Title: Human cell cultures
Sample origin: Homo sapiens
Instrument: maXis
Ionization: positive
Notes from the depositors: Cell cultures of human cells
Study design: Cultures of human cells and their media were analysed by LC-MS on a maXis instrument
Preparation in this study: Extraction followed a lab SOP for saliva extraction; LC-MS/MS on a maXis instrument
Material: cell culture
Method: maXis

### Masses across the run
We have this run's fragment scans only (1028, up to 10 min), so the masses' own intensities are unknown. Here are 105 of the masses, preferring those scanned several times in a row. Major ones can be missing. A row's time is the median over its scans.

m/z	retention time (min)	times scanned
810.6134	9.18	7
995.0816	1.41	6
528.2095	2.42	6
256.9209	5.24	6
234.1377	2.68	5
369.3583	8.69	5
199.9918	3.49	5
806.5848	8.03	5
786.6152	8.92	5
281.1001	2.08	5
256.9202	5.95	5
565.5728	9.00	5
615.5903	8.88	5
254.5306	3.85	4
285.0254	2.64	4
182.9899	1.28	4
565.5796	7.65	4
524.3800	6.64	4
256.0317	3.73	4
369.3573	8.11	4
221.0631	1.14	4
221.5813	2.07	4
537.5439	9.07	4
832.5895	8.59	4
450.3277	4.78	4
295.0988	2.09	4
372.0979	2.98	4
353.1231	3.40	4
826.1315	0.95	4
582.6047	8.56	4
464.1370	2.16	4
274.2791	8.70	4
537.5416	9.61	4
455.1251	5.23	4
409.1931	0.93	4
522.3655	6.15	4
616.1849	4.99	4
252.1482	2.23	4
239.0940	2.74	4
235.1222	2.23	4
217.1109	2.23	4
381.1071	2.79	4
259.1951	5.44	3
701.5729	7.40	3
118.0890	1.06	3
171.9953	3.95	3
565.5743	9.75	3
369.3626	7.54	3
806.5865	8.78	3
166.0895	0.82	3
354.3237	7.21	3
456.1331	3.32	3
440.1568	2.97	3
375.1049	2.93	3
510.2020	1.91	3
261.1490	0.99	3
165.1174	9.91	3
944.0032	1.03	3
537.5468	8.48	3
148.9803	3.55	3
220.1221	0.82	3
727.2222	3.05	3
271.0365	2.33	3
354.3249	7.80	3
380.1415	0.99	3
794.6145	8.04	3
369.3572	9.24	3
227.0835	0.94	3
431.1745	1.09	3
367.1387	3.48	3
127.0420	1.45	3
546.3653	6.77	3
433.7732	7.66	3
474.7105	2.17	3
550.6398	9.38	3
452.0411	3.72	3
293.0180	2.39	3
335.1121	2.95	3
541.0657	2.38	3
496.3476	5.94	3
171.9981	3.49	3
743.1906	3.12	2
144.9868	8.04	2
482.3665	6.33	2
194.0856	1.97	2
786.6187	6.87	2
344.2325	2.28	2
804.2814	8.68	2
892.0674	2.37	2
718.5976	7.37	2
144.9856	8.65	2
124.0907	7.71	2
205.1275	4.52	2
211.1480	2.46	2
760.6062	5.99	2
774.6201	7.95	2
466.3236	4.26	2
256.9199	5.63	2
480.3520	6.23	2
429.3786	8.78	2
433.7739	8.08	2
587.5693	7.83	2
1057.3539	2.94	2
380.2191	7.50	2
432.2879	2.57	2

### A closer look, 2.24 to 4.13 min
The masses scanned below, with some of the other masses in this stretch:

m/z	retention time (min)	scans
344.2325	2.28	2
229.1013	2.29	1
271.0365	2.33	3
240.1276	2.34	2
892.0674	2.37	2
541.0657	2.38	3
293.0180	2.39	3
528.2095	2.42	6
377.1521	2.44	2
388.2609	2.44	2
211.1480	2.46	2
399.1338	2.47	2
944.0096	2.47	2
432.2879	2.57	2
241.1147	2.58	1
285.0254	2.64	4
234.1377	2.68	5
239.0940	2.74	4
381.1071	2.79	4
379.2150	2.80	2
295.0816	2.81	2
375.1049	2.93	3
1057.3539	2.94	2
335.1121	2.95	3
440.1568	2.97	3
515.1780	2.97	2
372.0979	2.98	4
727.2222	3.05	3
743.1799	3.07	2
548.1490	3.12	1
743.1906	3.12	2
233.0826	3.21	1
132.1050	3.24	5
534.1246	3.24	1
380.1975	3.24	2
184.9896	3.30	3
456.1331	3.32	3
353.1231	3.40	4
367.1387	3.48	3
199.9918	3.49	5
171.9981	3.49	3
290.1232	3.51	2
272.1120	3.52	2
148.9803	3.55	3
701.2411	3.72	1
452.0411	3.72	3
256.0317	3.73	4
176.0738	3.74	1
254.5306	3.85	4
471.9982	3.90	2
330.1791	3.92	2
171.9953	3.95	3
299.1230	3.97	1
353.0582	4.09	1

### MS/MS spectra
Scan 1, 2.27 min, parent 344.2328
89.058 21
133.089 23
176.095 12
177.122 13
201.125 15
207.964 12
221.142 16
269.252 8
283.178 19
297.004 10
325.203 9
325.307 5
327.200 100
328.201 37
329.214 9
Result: Best ion formula, uncertain: C14H34NO8+. This scan alone may not settle the call.
Assigned peaks: 283.178: C12H27O7+ | 327.200: C14H31O8+

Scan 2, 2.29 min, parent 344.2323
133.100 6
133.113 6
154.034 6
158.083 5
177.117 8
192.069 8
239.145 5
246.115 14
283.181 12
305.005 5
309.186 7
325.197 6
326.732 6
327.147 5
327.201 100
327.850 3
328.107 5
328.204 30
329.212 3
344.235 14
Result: [M+NH4]+ of C14H30O8, probably heptaethylene glycol, OCCOCCOCCOCCOCCOCCOCCO. This scan alone may not settle the call.
Assigned peaks: 154.034: C3H8NO6+ | 158.083: C7H12NO3+ | 327.201: C14H31O8+
Chance of each structure for C14H30O8 [M+NH4]+: heptaethylene glycol, OCCOCCOCCOCCOCCOCCOCCO: 87% | something else: 13%

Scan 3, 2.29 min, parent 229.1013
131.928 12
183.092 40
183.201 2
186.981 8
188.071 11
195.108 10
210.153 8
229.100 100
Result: Best ion formula, uncertain: C13H13N2O2+. This scan alone may not settle the call.
Assigned peaks: 183.092: C12H11N2+ | 188.071: C11H10NO2+ | 229.100: precursor
Chance of each structure for C13H12N2O2 [M+H]+: CC1=NC(C(=O)O)Cc2c1[nH]c1ccccc21: 20% | something else: 80%

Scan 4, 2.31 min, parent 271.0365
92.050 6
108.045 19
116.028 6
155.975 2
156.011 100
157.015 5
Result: C9H10N4O2S2, seen as [M+H]+; assigned to sulfamethizole, Cc1nnc(NS(=O)(=O)c2ccc(N)cc2)s1.
Assigned peaks: 92.050: C6H6N+ (piece *c1ccc(N)cc1) | 108.045: C6H6NO+ | 116.028: C3H6N3S+
Chance of each structure for C9H10N4O2S2 [M+H]+: sulfamethizole, Cc1nnc(NS(=O)(=O)c2ccc(N)cc2)s1: 94% | something else: 6%

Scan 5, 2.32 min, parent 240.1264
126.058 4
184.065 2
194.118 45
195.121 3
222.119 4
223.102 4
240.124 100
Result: C12H18NO4+; most likely C12H17NO4 as [M+H]+. No structure assigned. This scan alone may not settle the call.
Assigned peaks: 194.118: C11H16NO2+ | 240.124: precursor

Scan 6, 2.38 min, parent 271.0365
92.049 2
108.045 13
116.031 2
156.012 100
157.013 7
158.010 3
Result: C9H10N4O2S2, seen as [M+H]+; assigned to sulfamethizole, Cc1nnc(NS(=O)(=O)c2ccc(N)cc2)s1.
Assigned peaks: 108.045: C6H6NO+ | 156.012: C6H6NO2S+ (piece *S(=O)(=O)c1ccc(N)cc1)
Chance of each structure for C9H10N4O2S2 [M+H]+: sulfamethizole, Cc1nnc(NS(=O)(=O)c2ccc(N)cc2)s1: 94% | something else: 6%

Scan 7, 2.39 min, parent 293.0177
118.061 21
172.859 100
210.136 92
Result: Comes out with scan 4, and together they fit one molecule, C9H10N4O2S2, as [M+H]+ there and [M+Na]+ here. The ion is then C9H10N4NaO2S2+.

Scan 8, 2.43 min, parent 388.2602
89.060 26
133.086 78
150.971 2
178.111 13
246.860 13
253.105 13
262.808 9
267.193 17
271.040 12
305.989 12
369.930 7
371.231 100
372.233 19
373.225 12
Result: [M+NH4]+ of C16H34O9, probably Octaethylene glycol, OCCOCCOCCOCCOCCOCCOCCOCCO. This scan alone may not settle the call.
Assigned peaks: 89.060: C4H9O2+ (piece *CCOCCO) | 133.086: C6H13O3+ (piece *CCOCCOCCO) | 371.231: C16H35O9+
Chance of each structure for C16H34O9 [M+NH4]+: Octaethylene glycol, OCCOCCOCCOCCOCCOCCOCCOCCO: 81% | something else: 19%

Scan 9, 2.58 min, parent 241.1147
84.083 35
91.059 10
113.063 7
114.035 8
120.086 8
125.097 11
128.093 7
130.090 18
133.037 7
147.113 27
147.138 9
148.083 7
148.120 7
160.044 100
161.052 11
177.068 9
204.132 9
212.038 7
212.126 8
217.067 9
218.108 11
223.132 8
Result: Fragments with one fitting formula: 84.083 C5H10N+. Commonly read as 84.083 (lysine or pipecolate immonium), though other structures fit.

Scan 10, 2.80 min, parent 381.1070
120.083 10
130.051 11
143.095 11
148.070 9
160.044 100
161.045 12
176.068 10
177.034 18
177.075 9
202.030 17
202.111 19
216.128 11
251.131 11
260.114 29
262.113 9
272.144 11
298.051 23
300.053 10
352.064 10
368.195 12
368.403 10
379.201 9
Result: Candidate ion formulas, none certain: C16H21N4O3S2+, score 0.08.

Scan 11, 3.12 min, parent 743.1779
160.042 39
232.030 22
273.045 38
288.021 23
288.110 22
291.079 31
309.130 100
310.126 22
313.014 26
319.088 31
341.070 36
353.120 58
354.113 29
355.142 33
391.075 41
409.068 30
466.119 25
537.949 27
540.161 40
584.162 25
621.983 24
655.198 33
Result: Candidate ion formulas, none certain: C42H31O13+, score 0.19.

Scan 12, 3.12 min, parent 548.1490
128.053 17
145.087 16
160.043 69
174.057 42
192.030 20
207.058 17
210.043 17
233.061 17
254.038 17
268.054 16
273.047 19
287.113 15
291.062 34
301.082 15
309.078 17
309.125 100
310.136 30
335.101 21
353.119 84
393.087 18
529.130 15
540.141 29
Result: Candidate ion formulas, none certain: C22H30NO13S+, score 0.22.

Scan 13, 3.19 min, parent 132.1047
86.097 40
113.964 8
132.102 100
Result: C6H14NO2+; most likely C6H13NO2 as [M+H]+. No structure assigned.
Assigned peaks: 86.097: C5H12N+ | 132.102: precursor
Chance of each structure for C6H13NO2 [M+H]+: Leucine, CC(C)CC(N)C(=O)O: 25% | Isoleucine, CCC(C)C(N)C(=O)O: 11% | something else: 64%

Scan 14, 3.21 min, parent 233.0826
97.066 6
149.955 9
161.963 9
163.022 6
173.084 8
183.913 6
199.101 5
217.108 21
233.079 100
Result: Best ion formula, uncertain: C11H14NaO4+. This ion alone may not settle the call.

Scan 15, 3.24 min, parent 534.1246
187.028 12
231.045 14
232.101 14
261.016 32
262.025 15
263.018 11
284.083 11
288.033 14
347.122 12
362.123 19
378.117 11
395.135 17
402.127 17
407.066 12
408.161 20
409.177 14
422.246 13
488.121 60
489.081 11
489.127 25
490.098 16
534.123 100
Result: Mass differences fit CH2O2 to 488.121.

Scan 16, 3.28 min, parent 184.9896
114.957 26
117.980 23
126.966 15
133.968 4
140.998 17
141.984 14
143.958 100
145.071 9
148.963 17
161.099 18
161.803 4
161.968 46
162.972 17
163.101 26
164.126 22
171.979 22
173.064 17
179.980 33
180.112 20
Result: Likely inorganic or metal-containing ion. This scan alone may not settle the call.

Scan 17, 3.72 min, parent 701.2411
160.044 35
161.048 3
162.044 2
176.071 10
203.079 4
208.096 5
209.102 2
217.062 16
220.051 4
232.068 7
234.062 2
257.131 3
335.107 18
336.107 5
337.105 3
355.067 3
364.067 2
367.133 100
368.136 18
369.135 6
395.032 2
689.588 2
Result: Candidate ion formulas, none certain: C41H32F3N4O4+, score 0.43.

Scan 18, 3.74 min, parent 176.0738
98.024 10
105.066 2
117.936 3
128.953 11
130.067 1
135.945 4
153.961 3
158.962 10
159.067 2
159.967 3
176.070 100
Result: Best ion formula, uncertain: C10H10NO2+.

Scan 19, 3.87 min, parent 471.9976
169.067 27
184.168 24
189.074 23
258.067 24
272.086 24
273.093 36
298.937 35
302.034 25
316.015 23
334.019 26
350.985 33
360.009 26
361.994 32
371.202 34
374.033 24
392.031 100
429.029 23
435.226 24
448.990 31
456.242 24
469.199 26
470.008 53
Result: Mass differences fit HPO3 to 392.031.

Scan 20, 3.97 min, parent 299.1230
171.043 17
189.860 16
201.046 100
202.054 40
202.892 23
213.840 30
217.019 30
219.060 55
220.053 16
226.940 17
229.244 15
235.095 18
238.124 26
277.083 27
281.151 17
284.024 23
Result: Candidate ion formulas, none certain: C18H20O2P+, score 0.14.

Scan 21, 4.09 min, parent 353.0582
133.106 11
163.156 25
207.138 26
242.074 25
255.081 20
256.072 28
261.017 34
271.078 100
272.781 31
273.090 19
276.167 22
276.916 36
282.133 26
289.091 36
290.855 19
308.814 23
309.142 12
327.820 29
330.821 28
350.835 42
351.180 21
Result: Mass differences fit HPO3 to 273.090, H3PO4 to 255.081.

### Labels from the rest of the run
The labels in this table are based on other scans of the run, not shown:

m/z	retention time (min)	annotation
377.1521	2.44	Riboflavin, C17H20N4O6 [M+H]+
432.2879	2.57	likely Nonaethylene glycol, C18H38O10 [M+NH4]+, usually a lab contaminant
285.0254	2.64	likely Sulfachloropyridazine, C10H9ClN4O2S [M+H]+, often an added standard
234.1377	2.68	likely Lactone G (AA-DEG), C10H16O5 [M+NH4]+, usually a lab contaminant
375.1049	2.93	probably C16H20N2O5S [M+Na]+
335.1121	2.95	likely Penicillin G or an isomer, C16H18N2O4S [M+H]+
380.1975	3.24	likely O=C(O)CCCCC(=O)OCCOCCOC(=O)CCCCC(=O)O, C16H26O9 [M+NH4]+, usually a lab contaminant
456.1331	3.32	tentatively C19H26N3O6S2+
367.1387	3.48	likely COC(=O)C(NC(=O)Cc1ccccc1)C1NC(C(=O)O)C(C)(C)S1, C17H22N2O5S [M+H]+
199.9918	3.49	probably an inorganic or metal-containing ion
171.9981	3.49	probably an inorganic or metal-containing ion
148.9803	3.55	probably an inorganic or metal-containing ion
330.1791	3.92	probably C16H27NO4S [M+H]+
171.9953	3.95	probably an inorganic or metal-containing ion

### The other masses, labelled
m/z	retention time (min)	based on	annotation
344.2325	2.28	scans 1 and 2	likely heptaethylene glycol, C14H30O8 [M+NH4]+, usually a lab contaminant
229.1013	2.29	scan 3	tentatively C13H13N2O2+
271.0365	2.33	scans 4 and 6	sulfamethizole, C9H10N4O2S2 [M+H]+, often an added standard
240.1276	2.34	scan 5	probably C12H17NO4 [M+H]+
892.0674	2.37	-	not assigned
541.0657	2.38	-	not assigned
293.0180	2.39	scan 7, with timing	probably [M+Na]+ of the molecule that gives 271.0365 (sulfamethizole), often an added standard
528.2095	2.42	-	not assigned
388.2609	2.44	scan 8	likely Octaethylene glycol, C16H34O9 [M+NH4]+, usually a lab contaminant
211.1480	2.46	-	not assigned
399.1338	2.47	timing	probably [M+Na]+ of the molecule that gives 377.1521 (Riboflavin)
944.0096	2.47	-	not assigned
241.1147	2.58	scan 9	not assigned
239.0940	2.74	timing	probably [M+Na]+ of the molecule that gives 234.1377 (likely Lactone G (AA-DEG)), usually a lab contaminant
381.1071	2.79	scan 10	not assigned
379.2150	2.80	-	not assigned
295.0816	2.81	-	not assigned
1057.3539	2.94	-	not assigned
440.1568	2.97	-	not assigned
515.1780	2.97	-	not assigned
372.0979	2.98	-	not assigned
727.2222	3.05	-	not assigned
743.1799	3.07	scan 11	not assigned
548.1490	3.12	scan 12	not assigned
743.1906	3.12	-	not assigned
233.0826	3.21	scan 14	tentatively C11H14NaO4+
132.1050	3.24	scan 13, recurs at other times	probably C6H13NO2 [M+H]+ (perhaps background, or a peak's tail)
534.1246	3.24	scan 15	not assigned
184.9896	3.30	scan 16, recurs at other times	probably an inorganic or metal-containing ion (perhaps background, or a peak's tail)
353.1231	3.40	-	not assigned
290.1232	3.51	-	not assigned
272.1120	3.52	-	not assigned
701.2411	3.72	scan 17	not assigned
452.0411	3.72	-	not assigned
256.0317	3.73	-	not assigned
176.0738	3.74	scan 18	tentatively C10H10NO2+
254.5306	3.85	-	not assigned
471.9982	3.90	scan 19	not assigned
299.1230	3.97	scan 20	not assigned
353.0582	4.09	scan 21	not assigned

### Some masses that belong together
- At 2.33 min, 2 masses probably come from one molecule, sulfamethizole (C9H10N4O2S2), often an added standard: 271.0365 [M+H]+ and 293.0180 [M+Na]+.
- At 2.44 min, 2 masses probably come from one molecule, Riboflavin (C17H20N4O6): 377.1521 [M+H]+ and 399.1338 [M+Na]+.
- At 2.68 min, 2 masses probably come from one molecule, likely Lactone G (AA-DEG) (C10H16O5), usually a lab contaminant: 234.1377 [M+NH4]+ and 239.0940 [M+Na]+.